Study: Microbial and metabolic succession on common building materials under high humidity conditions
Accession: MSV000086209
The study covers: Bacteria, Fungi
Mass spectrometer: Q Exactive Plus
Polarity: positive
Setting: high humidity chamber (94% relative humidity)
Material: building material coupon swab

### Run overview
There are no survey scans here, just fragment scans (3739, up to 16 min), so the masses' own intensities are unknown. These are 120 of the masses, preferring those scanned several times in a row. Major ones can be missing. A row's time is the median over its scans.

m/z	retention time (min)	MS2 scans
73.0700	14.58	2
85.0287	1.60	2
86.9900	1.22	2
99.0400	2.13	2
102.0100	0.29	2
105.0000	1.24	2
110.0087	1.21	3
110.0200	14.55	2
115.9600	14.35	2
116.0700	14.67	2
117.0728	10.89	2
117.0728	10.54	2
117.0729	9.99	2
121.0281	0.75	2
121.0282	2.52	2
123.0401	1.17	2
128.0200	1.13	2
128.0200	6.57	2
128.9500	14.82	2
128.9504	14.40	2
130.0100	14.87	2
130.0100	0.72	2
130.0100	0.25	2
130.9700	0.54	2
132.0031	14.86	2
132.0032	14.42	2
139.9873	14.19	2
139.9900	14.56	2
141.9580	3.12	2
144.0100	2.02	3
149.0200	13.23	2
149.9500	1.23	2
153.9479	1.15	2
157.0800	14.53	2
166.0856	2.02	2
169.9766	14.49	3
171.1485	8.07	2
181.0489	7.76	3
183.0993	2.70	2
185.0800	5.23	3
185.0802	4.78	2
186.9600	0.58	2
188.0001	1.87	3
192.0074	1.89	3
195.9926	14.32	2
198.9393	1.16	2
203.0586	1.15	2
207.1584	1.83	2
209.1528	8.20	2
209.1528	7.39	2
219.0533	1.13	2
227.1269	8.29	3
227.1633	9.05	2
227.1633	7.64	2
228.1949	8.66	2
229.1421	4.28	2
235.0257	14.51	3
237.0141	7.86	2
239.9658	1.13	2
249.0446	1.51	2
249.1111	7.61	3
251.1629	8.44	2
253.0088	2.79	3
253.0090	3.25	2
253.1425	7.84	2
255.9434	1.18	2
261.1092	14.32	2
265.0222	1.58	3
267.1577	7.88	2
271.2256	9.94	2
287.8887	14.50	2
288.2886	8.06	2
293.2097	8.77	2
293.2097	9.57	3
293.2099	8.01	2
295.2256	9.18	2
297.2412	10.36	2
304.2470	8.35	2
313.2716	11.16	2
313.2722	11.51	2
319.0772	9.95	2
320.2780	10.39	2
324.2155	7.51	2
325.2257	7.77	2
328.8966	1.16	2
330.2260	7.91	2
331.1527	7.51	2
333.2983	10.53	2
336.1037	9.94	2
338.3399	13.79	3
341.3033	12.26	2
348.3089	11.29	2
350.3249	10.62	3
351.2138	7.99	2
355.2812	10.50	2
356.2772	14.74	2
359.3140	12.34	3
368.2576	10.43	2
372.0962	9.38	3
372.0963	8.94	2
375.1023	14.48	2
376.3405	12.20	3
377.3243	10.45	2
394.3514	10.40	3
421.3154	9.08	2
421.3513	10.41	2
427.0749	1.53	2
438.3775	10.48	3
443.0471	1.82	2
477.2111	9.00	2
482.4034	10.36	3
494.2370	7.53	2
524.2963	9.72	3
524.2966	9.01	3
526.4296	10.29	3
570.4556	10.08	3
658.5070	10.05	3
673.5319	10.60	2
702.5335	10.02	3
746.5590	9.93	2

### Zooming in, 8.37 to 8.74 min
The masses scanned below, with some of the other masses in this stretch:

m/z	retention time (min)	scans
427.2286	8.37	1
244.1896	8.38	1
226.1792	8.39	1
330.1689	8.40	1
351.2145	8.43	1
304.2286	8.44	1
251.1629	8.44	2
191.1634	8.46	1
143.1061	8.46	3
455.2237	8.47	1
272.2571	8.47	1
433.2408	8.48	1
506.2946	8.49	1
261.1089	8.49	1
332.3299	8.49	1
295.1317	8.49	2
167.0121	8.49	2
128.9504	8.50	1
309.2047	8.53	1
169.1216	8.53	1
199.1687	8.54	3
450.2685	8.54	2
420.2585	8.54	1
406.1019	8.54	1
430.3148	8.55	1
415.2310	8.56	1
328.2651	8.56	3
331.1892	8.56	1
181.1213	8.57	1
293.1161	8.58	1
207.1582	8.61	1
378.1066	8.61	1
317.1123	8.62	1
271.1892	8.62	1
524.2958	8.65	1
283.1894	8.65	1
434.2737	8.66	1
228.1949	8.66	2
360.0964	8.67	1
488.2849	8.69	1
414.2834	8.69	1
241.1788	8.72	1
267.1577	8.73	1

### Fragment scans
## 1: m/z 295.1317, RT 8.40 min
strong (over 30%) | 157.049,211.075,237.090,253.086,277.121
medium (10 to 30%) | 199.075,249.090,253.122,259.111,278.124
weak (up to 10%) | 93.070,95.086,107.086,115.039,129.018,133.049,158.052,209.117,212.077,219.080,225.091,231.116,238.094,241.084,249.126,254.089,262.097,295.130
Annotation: Ion formula probably C19H19O3+. Confidence 0.64.
Annotated peaks:
  295.130: precursor
  277.121: C19H17O2+ (H2O lost)
  259.111: C19H15O+ (2 H2O lost)
  253.122: C17H17O2+ (C2H2O lost)
  253.086: C16H13O3+ (C3H6 lost)
  249.126: C18H17O+ (CH2O2 lost)
  249.090: C17H13O2+ (C2H6O lost)
  241.084: C15H13O3+ (C4H6 lost)
  237.090: C16H13O2+ (C3H6O lost)
  231.116: C18H15+ (CH2O2 + H2O lost)
  219.080: C16H11O+ (C3H8O2 lost)
  211.075: C14H11O2+ (C5H8O lost)
  199.075: C13H11O2+ (C6H8O lost)
  115.039: C5H7O3+

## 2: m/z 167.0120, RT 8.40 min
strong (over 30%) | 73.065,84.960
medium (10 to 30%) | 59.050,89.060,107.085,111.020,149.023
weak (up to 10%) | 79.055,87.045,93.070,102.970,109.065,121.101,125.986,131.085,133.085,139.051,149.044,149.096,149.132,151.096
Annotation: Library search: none. No confident formula. Low-mass fragments fit 59.050 C3H7O+.

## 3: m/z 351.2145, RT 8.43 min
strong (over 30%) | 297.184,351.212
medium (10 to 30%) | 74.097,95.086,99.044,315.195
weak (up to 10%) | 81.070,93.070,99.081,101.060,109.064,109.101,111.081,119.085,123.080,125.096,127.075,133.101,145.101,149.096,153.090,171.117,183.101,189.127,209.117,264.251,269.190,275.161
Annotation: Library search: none. No confident formula. Neutral losses: 2 H2O to 315.195, 3 H2O to 297.184. Low-mass fragments fit 171.117 C13H15+, 145.101 C11H13+, 133.101 C10H13+, 119.085 C9H11+, 111.081 C7H11O+, 109.101 C8H13+, 101.060 C5H9O2+, 99.081 C6H11O+, 99.044 C5H7O2+, 95.086 C7H11+, 93.070 C7H9+, 81.070 C6H9+, 74.097 C4H12N+.

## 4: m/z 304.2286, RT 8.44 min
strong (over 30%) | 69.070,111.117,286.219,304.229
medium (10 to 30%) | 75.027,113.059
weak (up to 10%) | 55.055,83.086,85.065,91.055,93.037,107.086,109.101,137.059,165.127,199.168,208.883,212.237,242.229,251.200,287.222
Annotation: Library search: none. Candidate ion formulas, none certain: C16H34NO2S+ 0.50. Neutral losses: H2O to 286.219. Low-mass fragments fit 111.117 C8H15+, 91.055 C7H7+, 69.070 C5H9+.

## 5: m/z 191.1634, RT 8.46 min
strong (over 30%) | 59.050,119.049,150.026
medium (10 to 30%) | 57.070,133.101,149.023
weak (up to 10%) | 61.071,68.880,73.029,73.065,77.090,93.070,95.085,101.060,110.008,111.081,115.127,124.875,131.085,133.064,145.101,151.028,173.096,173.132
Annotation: Ion formula probably C10H23O3+. Much of the strong signal is not assigned to this ion.

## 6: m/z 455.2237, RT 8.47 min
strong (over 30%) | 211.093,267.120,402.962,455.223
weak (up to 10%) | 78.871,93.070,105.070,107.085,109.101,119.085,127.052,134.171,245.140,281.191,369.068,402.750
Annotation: Ion formula probably C21H36NaO9+. Confidence 0.70.
Annotated peaks:
  455.223: precursor
  281.191: C20H25O+
  267.120: C12H20NaO5+
  211.093: C9H16NaO4+
  119.085: C9H11+
  109.101: C8H13+
  107.085: C8H11+
  105.070: C8H9+
  93.070: C7H9+

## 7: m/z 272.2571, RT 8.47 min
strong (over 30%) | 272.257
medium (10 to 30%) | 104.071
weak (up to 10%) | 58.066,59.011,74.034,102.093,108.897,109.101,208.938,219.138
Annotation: Ion C16H34NO2+, likely [M+H]+ of C16H33NO2; structure open. Confidence 0.89. Likely class: Carboxylic acids and derivatives.
Annotated peaks:
  272.257: precursor
  109.101: C8H13+
  104.071: C4H10NO2+
  58.066: C3H8N+

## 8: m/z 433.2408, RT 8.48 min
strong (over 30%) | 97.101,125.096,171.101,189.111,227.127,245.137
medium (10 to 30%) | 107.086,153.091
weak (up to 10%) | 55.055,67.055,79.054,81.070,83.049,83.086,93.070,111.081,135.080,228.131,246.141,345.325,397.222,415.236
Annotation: Ion formula probably C21H37O9+.
Annotated peaks:
  397.222: C21H33O7+ (2 H2O lost)
  245.137: C12H21O5+
  227.127: C12H19O4+
  189.111: C9H17O4+
  171.101: C9H15O3+
  153.091: C9H13O2+
  125.096: C8H13O+
  107.086: C8H11+
  97.101: C7H13+
  93.070: C7H9+
  83.086: C6H11+
  81.070: C6H9+
  79.054: C6H7+

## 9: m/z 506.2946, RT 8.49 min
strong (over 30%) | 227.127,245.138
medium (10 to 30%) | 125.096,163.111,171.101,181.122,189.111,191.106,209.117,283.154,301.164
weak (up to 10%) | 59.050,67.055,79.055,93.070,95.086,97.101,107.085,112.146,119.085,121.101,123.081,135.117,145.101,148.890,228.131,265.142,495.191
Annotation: Ion formula probably C24H44NO10+. Confidence 0.88.
Annotated peaks:
  301.164: C15H25O6+
  283.154: C15H23O5+
  265.142: C15H21O4+
  245.138: C12H21O5+
  227.127: C12H19O4+
  209.117: C12H17O3+
  191.106: C12H15O2+
  189.111: C9H17O4+
  181.122: C11H17O2+
  171.101: C9H15O3+
  163.111: C11H15O+
  145.101: C11H13+
  135.117: C10H15+
  125.096: C8H13O+
  121.101: C9H13+
  119.085: C9H11+
  107.085: C8H11+
  97.101: C7H13+
  95.086: C7H11+
  93.070: C7H9+
  67.055: C5H7+

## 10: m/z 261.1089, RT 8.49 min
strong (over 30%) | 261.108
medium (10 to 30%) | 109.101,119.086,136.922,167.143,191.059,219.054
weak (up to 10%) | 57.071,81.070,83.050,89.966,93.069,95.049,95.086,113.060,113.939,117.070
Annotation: Ion C13H18NaO4+, likely [M+Na]+ of C13H18O4; structure open. This ion alone may not settle the call. Confidence 0.87.
Annotated peaks:
  261.108: precursor
  119.086: C9H11+
  117.070: C9H9+
  113.060: C6H9O2+
  109.101: C8H13+
  95.086: C7H11+
  95.049: C6H7O+
  93.069: C7H9+
  83.050: C5H7O+
  81.070: C6H9+
  57.071: C4H9+

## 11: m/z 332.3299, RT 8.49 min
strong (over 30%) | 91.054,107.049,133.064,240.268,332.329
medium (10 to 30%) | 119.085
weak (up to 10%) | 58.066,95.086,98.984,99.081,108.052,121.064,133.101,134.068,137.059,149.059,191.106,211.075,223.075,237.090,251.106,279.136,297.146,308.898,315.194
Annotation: The ion is C23H42N+.

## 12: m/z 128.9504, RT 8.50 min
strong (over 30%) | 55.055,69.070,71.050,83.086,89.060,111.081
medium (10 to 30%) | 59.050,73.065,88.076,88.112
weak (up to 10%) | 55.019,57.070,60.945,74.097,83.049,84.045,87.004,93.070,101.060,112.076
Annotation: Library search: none. No confident formula.

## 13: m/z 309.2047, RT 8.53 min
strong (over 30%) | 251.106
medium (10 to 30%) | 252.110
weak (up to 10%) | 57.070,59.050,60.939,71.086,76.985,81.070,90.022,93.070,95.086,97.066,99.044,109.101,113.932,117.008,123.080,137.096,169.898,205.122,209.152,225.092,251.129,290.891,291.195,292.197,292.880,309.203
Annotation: Ion formula probably C18H29O4+. This scan alone may not settle the call. Much of the strong signal is not assigned to this ion.

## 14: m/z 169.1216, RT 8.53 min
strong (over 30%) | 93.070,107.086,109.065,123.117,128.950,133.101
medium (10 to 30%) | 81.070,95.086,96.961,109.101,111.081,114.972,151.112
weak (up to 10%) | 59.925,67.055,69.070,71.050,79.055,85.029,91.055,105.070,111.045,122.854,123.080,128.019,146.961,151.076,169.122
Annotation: Ion C10H17O2+, likely [M+H]+ of C10H16O2; structure open. Confidence 0.96.
Annotated peaks:
  169.122: precursor
  151.112: C10H15O+ (H2O lost)
  133.101: C10H13+ (2 H2O lost)
  123.117: C9H15+ (CH2O2 lost)
  123.080: C8H11O+ (C2H6O lost)
  111.081: C7H11O+ (C3H6O lost)
  111.045: C6H7O2+ (C4H10 lost)
  109.101: C8H13+ (C2H4O2 lost)
  109.065: C7H9O+ (C3H8O lost)
  107.086: C8H11+ (C2H6O2 lost)
  105.070: C8H9+
  95.086: C7H11+ (C3H6O2 lost)
  93.070: C7H9+ (C3H8O2 lost)
  91.055: C7H7+
  85.029: C4H5O2+ (C6H12 lost)
  81.070: C6H9+ (C4H8O2 lost)
  79.055: C6H7+ (C4H10O2 lost)
  71.050: C4H7O+ (C6H10O lost)
  69.070: C5H9+
  67.055: C5H7+

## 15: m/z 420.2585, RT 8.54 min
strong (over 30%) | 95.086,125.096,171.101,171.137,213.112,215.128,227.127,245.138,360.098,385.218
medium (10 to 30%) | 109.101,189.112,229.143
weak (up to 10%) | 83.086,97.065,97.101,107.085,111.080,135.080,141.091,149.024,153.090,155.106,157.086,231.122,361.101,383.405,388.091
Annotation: Ion formula probably C20H38NO8+.
Annotated peaks:
  245.138: C12H21O5+
  231.122: C11H19O5+
  229.143: C12H21O4+
  227.127: C12H19O4+
  215.128: C11H19O4+
  213.112: C11H17O4+
  189.112: C9H17O4+
  171.137: C10H19O2+
  171.101: C9H15O3+
  157.086: C8H13O3+
  155.106: C9H15O2+
  153.090: C9H13O2+
  149.024: C8H5O3+
  141.091: C8H13O2+
  135.080: C9H11O+
  125.096: C8H13O+
  111.080: C7H11O+
  109.101: C8H13+
  107.085: C8H11+
  97.101: C7H13+
  97.065: C6H9O+
  95.086: C7H11+
  83.086: C6H11+

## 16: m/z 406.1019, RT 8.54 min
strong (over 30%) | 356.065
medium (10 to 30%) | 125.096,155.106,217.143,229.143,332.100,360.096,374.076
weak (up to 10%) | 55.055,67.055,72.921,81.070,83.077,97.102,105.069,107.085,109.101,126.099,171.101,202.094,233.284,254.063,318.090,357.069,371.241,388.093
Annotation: Ion C21H16N3O6+, likely [M+H]+ of C21H15N3O6; structure open. Confidence 0.87.
Annotated peaks:
  388.093: C21H14N3O5+ (H2O lost)
  374.076: C20H12N3O5+ (CH4O lost)
  360.096: C20H14N3O4+ (CH2O2 lost)
  105.069: C8H9+
  67.055: C5H7+
  55.055: C4H7+

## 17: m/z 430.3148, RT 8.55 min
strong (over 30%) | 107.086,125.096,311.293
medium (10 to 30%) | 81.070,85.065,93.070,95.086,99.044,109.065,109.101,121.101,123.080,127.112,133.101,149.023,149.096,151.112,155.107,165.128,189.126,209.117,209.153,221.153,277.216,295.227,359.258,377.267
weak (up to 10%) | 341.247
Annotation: Ion formula probably C23H44NO6+. Confidence 0.59.
Annotated peaks:
  377.267: C23H37O4+ (2 H2O + NH3 lost)
  359.258: C23H35O3+
  341.247: C23H33O2+
  311.293: C20H39O2+
  295.227: C18H31O3+
  221.153: C14H21O2+
  209.153: C13H21O2+
  209.117: C12H17O3+
  189.126: C13H17O+
  165.128: C11H17O+
  155.107: C9H15O2+
  151.112: C10H15O+
  149.096: C10H13O+
  149.023: C8H5O3+
  133.101: C10H13+
  127.112: C8H15O+
  125.096: C8H13O+
  123.080: C8H11O+
  121.101: C9H13+
  109.101: C8H13+
  109.065: C7H9O+
  107.086: C8H11+
  99.044: C5H7O2+
  95.086: C7H11+
  93.070: C7H9+
  85.065: C5H9O+
  81.070: C6H9+

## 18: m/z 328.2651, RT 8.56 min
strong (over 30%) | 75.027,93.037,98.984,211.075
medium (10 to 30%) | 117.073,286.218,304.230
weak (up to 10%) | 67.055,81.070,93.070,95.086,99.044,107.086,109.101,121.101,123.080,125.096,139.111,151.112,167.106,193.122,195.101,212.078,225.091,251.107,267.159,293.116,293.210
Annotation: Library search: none. No confident formula. Neutral losses: C3H6 to 286.218. Low-mass fragments fit 121.101 C9H13+, 109.101 C8H13+, 107.086 C8H11+, 99.044 C5H7O2+, 95.086 C7H11+, 93.070 C7H9+, 81.070 C6H9+, 67.055 C5H7+.

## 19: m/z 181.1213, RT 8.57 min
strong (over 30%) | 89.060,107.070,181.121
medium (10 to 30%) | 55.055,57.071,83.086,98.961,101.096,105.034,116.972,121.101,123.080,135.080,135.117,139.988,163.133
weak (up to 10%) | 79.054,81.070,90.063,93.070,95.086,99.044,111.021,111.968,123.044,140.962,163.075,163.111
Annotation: Ion C11H17O2+, likely [M+H]+ of C11H16O2; structure open. Confidence 0.81.
Candidates for C11H16O2 [M+H]+, with the chance of each:
  Dihydroactinidiolide, CC1(C)CCCC2(C)OC(=O)C=C12 0.06
  CC1=C(C)C2(C)CC(=O)OC2(C)C1 0.05
  something else 0.89
Annotated peaks:
  181.121: precursor
  163.111: C11H15O+ (H2O lost)
  135.117: C10H15+ (CH2O2 lost)
  135.080: C9H11O+ (C2H6O lost)
  123.080: C8H11O+ (C3H6O lost)
  123.044: C7H7O2+ (C4H10 lost)
  121.101: C9H13+ (C2H4O2 lost)
  101.096: C6H13O+ (C5H4O lost)
  95.086: C7H11+ (C4H6O2 lost)
  93.070: C7H9+ (C4H8O2 lost)
  83.086: C6H11+ (C5H6O2 lost)
  79.054: C6H7+
  57.071: C4H9+
  55.055: C4H7+

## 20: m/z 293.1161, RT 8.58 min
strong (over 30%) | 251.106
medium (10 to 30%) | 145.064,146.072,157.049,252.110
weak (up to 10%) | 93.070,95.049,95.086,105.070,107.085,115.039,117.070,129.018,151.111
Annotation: Ion formula probably C19H17O3+. This scan alone may not settle the call. Confidence 0.84.
Annotated peaks:
  251.106: C17H15O2+ (C2H2O lost)
  146.072: C10H10O+•
  145.064: C10H9O+
  115.039: C5H7O3+

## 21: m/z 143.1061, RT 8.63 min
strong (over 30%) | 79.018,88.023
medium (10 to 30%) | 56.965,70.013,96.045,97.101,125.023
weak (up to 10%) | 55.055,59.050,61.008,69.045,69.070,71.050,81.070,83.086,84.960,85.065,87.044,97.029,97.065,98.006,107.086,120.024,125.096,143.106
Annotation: Ion C8H15O2+, likely [M+H]+ of C8H14O2; structure open. Much of the strong signal is not assigned to this ion.

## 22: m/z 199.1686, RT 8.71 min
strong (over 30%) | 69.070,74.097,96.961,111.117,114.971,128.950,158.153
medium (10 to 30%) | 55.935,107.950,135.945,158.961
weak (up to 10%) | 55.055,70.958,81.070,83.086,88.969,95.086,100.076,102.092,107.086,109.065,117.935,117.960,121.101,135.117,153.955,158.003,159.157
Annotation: Ion C12H23O2+, likely [M+H]+ of C12H22O2; structure open. Much of the strong signal is not assigned to this ion.

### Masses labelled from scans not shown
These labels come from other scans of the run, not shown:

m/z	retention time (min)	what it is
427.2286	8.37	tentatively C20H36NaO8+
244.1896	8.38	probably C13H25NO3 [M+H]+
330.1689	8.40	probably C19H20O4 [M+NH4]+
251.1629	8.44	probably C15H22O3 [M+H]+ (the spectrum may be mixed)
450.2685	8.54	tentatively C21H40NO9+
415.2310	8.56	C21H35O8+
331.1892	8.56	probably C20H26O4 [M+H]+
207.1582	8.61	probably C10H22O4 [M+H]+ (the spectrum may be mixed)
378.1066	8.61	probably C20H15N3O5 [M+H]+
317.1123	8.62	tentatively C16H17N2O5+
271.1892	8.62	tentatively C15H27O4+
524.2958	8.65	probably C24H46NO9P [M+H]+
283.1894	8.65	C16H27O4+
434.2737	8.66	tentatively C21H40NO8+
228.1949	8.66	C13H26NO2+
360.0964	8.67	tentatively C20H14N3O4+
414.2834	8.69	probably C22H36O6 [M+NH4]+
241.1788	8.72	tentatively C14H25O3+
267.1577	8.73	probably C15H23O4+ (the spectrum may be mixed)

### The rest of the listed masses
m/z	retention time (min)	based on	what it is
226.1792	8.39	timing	probably [M+H-H2O]+ of the molecule that gives 244.1896 (C13H25NO3)
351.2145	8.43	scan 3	no label
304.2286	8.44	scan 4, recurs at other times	no label (perhaps background, or a peak's tail)
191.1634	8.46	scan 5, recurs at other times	tentatively C10H23O3+ (the spectrum may be mixed) (perhaps background, or a peak's tail)
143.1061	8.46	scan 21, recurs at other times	probably C8H14O2 [M+H]+ (the spectrum may be mixed) (perhaps background, or a peak's tail)
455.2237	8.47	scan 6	tentatively C21H36NaO9+
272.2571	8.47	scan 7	probably C16H33NO2 [M+H]+
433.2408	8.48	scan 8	tentatively C21H37O9+
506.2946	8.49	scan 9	tentatively C24H44NO10+
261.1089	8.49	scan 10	probably C13H18O4 [M+Na]+
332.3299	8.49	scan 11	probably C23H42N+
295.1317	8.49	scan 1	tentatively C19H19O3+
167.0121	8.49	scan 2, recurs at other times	no label (perhaps background, or a peak's tail)
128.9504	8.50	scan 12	no label
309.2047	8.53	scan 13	tentatively C18H29O4+ (the spectrum may be mixed)
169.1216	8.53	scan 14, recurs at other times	probably C10H16O2 [M+H]+ (perhaps background, or a peak's tail)
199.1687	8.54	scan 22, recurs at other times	probably C12H22O2 [M+H]+ (the spectrum may be mixed) (perhaps background, or a peak's tail)
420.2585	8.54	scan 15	tentatively C20H38NO8+
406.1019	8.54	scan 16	probably C21H15N3O6 [M+H]+
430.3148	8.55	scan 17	tentatively C23H44NO6+
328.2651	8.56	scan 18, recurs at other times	no label (perhaps background, or a peak's tail)
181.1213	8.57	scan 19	probably C11H16O2 [M+H]+
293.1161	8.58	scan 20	tentatively C19H17O3+
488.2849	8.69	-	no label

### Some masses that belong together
- At 8.38 min, 2 masses probably come from one molecule, C13H25NO3: 244.1896 [M+H]+ and 226.1792 [M+H-H2O]+.